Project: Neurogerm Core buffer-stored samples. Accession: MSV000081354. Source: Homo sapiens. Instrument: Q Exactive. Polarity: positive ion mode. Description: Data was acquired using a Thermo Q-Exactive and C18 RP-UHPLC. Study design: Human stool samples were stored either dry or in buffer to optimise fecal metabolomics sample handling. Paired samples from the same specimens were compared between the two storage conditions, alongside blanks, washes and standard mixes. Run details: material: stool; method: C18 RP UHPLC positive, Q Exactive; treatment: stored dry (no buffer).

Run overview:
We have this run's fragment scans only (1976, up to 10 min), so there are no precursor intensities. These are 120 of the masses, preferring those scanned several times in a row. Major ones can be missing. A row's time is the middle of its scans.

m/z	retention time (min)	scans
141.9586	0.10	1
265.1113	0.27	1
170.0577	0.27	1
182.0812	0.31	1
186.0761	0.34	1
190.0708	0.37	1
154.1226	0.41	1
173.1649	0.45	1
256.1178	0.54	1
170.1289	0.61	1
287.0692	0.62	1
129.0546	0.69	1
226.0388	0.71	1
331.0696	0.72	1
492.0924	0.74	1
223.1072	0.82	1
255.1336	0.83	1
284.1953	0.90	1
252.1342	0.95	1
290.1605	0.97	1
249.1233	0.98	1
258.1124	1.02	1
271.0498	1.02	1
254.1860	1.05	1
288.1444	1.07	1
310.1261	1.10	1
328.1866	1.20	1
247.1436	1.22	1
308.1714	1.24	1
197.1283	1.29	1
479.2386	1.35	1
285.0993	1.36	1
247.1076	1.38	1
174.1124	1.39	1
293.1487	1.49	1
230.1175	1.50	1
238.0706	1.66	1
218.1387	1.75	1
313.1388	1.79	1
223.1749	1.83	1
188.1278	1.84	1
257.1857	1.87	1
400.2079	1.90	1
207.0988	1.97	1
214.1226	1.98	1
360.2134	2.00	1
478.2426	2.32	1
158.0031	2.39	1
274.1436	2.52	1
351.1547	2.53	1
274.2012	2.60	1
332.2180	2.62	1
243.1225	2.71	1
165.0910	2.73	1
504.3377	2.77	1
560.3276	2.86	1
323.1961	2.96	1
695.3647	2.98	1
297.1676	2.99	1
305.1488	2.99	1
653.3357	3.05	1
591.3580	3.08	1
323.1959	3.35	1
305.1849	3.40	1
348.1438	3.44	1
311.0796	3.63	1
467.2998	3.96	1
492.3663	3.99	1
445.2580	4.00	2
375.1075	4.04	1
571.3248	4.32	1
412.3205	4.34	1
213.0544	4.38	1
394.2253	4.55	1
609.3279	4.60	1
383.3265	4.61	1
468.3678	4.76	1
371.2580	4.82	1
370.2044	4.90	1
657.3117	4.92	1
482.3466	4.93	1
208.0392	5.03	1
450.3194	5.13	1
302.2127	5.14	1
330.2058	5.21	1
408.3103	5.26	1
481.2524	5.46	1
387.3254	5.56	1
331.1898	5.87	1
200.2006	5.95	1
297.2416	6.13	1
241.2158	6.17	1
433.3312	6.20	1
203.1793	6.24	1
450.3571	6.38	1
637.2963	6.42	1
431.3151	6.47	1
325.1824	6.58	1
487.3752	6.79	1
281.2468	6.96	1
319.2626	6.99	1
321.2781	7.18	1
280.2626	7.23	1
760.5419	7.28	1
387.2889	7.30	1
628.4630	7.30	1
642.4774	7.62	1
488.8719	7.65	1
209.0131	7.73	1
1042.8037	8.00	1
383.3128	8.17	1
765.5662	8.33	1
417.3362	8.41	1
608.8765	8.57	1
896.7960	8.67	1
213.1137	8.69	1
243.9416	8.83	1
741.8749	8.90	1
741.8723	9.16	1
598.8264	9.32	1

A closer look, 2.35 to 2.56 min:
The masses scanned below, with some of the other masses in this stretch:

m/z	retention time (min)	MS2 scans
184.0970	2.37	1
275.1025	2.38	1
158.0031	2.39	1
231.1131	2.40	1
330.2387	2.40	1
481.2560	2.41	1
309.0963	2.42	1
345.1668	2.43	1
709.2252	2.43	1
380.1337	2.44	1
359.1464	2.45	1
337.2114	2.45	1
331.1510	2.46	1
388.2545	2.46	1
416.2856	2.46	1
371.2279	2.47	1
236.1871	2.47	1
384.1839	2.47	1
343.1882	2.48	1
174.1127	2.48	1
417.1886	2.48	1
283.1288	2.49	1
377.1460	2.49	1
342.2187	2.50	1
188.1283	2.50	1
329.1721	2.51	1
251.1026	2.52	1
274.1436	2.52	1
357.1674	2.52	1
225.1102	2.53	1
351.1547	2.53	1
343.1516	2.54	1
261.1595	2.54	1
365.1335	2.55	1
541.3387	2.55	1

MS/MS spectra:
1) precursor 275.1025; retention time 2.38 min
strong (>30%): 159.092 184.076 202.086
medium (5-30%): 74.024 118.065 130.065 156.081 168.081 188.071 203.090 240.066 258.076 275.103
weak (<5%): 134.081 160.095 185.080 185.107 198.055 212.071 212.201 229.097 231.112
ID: Best formula C14H14N2O4 as [M+H]+; not identified further.
Peak assignments:
74.024: C2H4NO2+
118.065: C8H8N+
130.065: C9H8N+
156.081: C11H10N+
159.092: C10H11N2+
168.081: C12H10N+
184.076: C12H10NO+
188.071: C11H10NO2+
202.086: C12H12NO2+
240.066: C14H10NO3+
258.076: C14H12NO4+
275.103: precursor

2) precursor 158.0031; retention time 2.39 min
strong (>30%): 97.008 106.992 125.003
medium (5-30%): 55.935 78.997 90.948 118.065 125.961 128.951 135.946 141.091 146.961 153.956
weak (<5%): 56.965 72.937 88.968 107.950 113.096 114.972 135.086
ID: No annotation.

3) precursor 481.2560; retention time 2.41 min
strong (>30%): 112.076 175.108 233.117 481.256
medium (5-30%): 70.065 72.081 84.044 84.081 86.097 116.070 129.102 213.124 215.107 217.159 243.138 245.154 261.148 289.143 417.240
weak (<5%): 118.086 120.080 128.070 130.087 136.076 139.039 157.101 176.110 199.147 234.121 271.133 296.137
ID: Losses from the precursor: CH2O2 + H2O to 417.240. Low-mass fragments fit 129.102 C6H13N2O+, 116.070 C5H10NO2+, 112.076 C6H10NO+, 86.097 C5H12N+, 84.081 C5H10N+, 84.044 C4H6NO+, 72.081 C4H10N+, 70.065 C4H8N+.

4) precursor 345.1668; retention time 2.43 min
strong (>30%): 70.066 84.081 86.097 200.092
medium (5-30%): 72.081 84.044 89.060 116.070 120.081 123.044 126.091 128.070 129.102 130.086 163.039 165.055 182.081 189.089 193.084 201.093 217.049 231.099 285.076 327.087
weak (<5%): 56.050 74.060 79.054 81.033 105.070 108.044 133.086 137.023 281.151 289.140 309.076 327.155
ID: Low-mass fragments fit 130.086 C6H12NO2+, 120.081 C8H10N+, 116.070 C5H10NO2+, 89.060 C4H9O2+, 86.097 C5H12N+, 84.081 C5H10N+, 84.044 C4H6NO+, 72.081 C4H10N+, 70.066 C4H8N+. Candidate ion formulas, none certain: C15H25N2O7+, score 0.13.

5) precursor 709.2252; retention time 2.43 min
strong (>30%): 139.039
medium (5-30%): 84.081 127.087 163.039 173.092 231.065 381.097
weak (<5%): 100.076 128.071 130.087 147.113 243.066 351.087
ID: Low-mass fragments fit 173.092 C7H13N2O3+, 139.039 C7H7O3+, 84.081 C5H10N+. Candidate ion formulas, none certain: C21H46N2O22P+, score 0.48.

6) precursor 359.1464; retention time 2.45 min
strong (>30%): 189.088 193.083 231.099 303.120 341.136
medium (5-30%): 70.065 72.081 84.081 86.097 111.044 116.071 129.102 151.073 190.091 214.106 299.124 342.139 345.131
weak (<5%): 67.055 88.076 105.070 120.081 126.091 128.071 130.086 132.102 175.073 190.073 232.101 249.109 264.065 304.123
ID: Losses from the precursor: H2O to 341.136. Low-mass fragments fit 129.102 C6H13N2O+, 116.071 C5H10NO2+, 111.044 C6H7O2+, 86.097 C5H12N+, 84.081 C5H10N+, 72.081 C4H10N+, 70.065 C4H8N+. Candidate ion formulas, none certain: C16H19N6O4+, score 0.49.

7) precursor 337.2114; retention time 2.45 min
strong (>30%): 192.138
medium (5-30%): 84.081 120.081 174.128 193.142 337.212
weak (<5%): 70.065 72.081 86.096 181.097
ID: C18H29N2O4+; most likely C18H28N2O4 as [M+H]+. No structure assigned. Confidence 0.90. Class: Carboxylic acids and derivatives.
Peak assignments:
84.081: C5H10N+
120.081: C8H10N+
174.128: C12H16N+
192.138: C12H18NO+
337.212: precursor

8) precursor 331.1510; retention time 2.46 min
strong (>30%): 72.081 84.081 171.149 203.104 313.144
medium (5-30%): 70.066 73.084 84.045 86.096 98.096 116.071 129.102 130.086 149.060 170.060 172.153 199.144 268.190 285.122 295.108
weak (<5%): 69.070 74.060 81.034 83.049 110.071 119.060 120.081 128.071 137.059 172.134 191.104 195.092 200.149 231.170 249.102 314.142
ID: Low-mass fragments fit 130.086 C6H12NO2+, 129.102 C6H13N2O+, 116.071 C5H10NO2+, 98.096 C6H12N+, 86.096 C5H12N+, 84.081 C5H10N+, 84.045 C4H6NO+, 72.081 C4H10N+, 70.066 C4H8N+.

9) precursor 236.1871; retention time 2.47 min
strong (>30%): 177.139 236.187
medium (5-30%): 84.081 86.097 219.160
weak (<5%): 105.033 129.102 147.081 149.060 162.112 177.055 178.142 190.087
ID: The ion is C12H22N5+. Confidence 0.99.
Peak assignments:
84.081: C5H10N+
86.097: C5H12N+
177.139: C11H17N2+
219.160: C12H19N4+
236.187: precursor

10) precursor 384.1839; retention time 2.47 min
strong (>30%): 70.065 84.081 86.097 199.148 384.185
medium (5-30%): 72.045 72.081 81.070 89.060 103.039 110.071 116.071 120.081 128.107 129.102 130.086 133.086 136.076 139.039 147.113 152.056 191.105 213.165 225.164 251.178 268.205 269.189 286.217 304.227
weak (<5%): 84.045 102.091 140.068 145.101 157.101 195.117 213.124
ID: Losses from the precursor: SO3 to 304.227. Low-mass fragments fit 157.101 C12H13+, 145.101 C11H13+, 139.039 C7H7O3+, 136.076 C8H10NO+, 133.086 C6H13O3+, 130.086 C6H12NO2+, 129.102 C6H13N2O+, 128.107 C7H14NO+, 120.081 C8H10N+, 116.071 C5H10NO2+, 110.071 C5H8N3+, 103.039 C4H7O3+, 89.060 C4H9O2+, 86.097 C5H12N+, 84.081 C5H10N+, 84.045 C4H6NO+, 81.070 C6H9+, 72.081 C4H10N+, 72.045 C3H6NO+, 70.065 C4H8N+.

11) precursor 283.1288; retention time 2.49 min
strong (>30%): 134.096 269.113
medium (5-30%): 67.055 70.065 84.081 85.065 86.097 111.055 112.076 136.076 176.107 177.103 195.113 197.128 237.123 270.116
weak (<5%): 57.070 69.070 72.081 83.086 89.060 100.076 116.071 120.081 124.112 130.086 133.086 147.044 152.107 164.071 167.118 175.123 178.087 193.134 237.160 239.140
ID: Tentative composition C13H19N2O5+. Confidence 0.69.
Peak assignments:
67.055: C5H7+
70.065: C4H8N+
72.081: C4H10N+
84.081: C5H10N+
85.065: C5H9O+
86.097: C5H12N+
89.060: C4H9O2+
100.076: C5H10NO+
111.055: C5H7N2O+
112.076: C6H10NO+
120.081: C8H10N+
130.086: C6H12NO2+
134.096: C9H12N+
136.076: C8H10NO+
147.044: C9H7O2+
176.107: C11H14NO+
177.103: C10H13N2O+
178.087: C10H12NO2+
195.113: C10H15N2O2+
197.128: C10H17N2O2+
237.123: C12H17N2O3+
269.113: C12H17N2O5+

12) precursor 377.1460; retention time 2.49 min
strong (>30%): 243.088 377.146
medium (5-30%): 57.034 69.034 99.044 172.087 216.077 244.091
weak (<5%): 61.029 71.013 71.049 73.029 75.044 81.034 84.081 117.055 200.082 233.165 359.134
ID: Riboflavin, C17H20N4O6, [M+H]+, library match (level 2). SMILES Cc1cc2nc3c(=O)[nH]c(=O)nc-3n(CC(O)C(O)C(O)CO)c2cc1C.
Peak assignments:
57.034: C3H5O+
61.029: C2H5O2+
69.034: C4H5O+
71.013: C3H3O2+
71.049: C4H7O+
73.029: C3H5O2+
75.044: C3H7O2+
81.034: C5H5O+
99.044: C5H7O2+
117.055: C5H9O3+
172.087: C10H10N3+
200.082: C11H10N3O+
216.077: C11H10N3O2+
243.088: C12H11N4O2+ from *n1c2nc(=O)[nH]c(=O)c-2nc2cc(C)c(C)cc21
359.134: C17H19N4O5+
377.146: precursor

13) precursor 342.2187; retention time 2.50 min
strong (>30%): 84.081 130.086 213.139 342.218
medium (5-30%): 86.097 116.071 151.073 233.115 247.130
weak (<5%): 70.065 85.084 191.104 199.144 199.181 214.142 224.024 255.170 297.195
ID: Low-mass fragments fit 130.086 C6H12NO2+, 116.071 C5H10NO2+, 86.097 C5H12N+, 84.081 C5H10N+. Candidate ion formulas, none certain: C20H28N3O2+, score 0.11.

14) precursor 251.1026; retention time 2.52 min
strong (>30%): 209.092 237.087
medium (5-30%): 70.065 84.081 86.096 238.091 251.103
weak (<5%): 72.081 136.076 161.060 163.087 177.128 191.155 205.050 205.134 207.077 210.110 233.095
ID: C12H15N2O4+; most likely C12H14N2O4 as [M+H]+. No structure assigned. Confidence 0.74.
Peak assignments:
70.065: C4H8N+
84.081: C5H10N+
205.050: C11H9O4+
209.092: C10H13N2O3+
237.087: C11H13N2O4+
251.103: precursor

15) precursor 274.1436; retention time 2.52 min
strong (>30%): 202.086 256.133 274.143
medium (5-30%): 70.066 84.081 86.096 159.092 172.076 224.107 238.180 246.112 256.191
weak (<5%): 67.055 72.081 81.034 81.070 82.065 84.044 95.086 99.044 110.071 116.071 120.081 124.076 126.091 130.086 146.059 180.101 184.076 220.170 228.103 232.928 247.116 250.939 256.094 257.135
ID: C16H20NO3+; most likely C16H19NO3 as [M+H]+. No structure assigned. Confidence 0.76. Class: Quinolines and derivatives.
Candidates, with the chance of each:
Edulinine, COc1c(CC(O)C(C)(C)O)c(=O)n(C)c2ccccc12 as [M+H-H2O]+ 0.08
Orijanone, COc1c(CC(=O)C(C)C)c(=O)n(C)c2ccccc12 as [M+H]+ 0.07
COc1c2c(nc3c(C)cccc13)OC(C(C)(C)O)C2 as [M+H]+ (in silico) 0.04
COc1c(CC2OC2(C)C)c(=O)n(C)c2ccccc12 as [M+H]+ 0.04
other 0.77
Peak assignments:
70.066: C4H8N+
84.081: C5H10N+
86.096: C5H12N+
116.071: C5H10NO2+
120.081: C8H10N+
124.076: C7H10NO+
172.076: C11H10NO+
202.086: C12H12NO2+
224.107: C15H14NO+
246.112: C14H16NO3+
256.133: C16H18NO2+
274.143: precursor

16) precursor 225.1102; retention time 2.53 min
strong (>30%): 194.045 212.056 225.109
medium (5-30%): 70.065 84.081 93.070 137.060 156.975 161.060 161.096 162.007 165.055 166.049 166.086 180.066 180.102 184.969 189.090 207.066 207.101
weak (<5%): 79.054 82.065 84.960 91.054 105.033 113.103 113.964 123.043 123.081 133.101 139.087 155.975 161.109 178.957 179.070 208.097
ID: Losses from the precursor: 2 H2O to 189.090. Low-mass fragments fit 133.101 C10H13+, 93.070 C7H9+, 84.081 C5H10N+, 82.065 C5H8N+, 70.065 C4H8N+.

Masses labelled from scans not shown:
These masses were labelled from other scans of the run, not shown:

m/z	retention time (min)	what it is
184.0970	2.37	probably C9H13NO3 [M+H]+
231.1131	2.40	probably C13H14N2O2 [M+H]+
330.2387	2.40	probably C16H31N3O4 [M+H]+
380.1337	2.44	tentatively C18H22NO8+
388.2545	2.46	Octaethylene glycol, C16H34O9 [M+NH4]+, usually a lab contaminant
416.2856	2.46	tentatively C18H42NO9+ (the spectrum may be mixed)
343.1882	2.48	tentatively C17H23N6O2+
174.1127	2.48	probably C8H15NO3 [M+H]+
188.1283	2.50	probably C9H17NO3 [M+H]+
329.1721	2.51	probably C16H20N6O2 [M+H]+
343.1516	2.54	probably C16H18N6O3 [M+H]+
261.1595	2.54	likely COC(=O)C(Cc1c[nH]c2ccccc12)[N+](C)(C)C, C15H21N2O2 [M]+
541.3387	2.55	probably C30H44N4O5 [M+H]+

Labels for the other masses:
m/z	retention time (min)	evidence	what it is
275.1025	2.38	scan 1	probably C14H14N2O4 [M+H]+
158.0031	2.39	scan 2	no label
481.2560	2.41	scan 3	no label
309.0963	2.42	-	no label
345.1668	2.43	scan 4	no label
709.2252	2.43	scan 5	no label
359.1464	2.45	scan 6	no label
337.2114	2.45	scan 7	probably C18H28N2O4 [M+H]+
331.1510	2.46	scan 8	no label
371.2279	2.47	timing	probably [M+H]+ of the molecule that gives 388.2545 (Octaethylene glycol), usually a lab contaminant
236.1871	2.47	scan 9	C12H22N5+
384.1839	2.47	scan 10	no label
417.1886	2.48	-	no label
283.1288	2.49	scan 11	tentatively C13H19N2O5+
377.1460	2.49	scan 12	putatively Riboflavin, C17H20N4O6 [M+H]+
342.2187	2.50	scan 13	no label
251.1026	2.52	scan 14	probably C12H14N2O4 [M+H]+
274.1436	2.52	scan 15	probably C16H19NO3 [M+H]+
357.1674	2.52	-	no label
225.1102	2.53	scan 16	no label
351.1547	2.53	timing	probably [M+Na]+ of the molecule that gives 329.1721 (C16H20N6O2)
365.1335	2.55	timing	probably [M+Na]+ of the molecule that gives 343.1516 (C16H18N6O3)

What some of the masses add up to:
- At 2.46 min, 2 masses probably come from one molecule, Octaethylene glycol (C16H34O9), usually a lab contaminant: 388.2545 [M+NH4]+ and 371.2279 [M+H]+.
- At 2.51 min, 2 masses probably come from one molecule, C16H20N6O2: 329.1721 [M+H]+ and 351.1547 [M+Na]+.
- At 2.54 min, 2 masses probably come from one molecule, C16H18N6O3: 343.1516 [M+H]+ and 365.1335 [M+Na]+.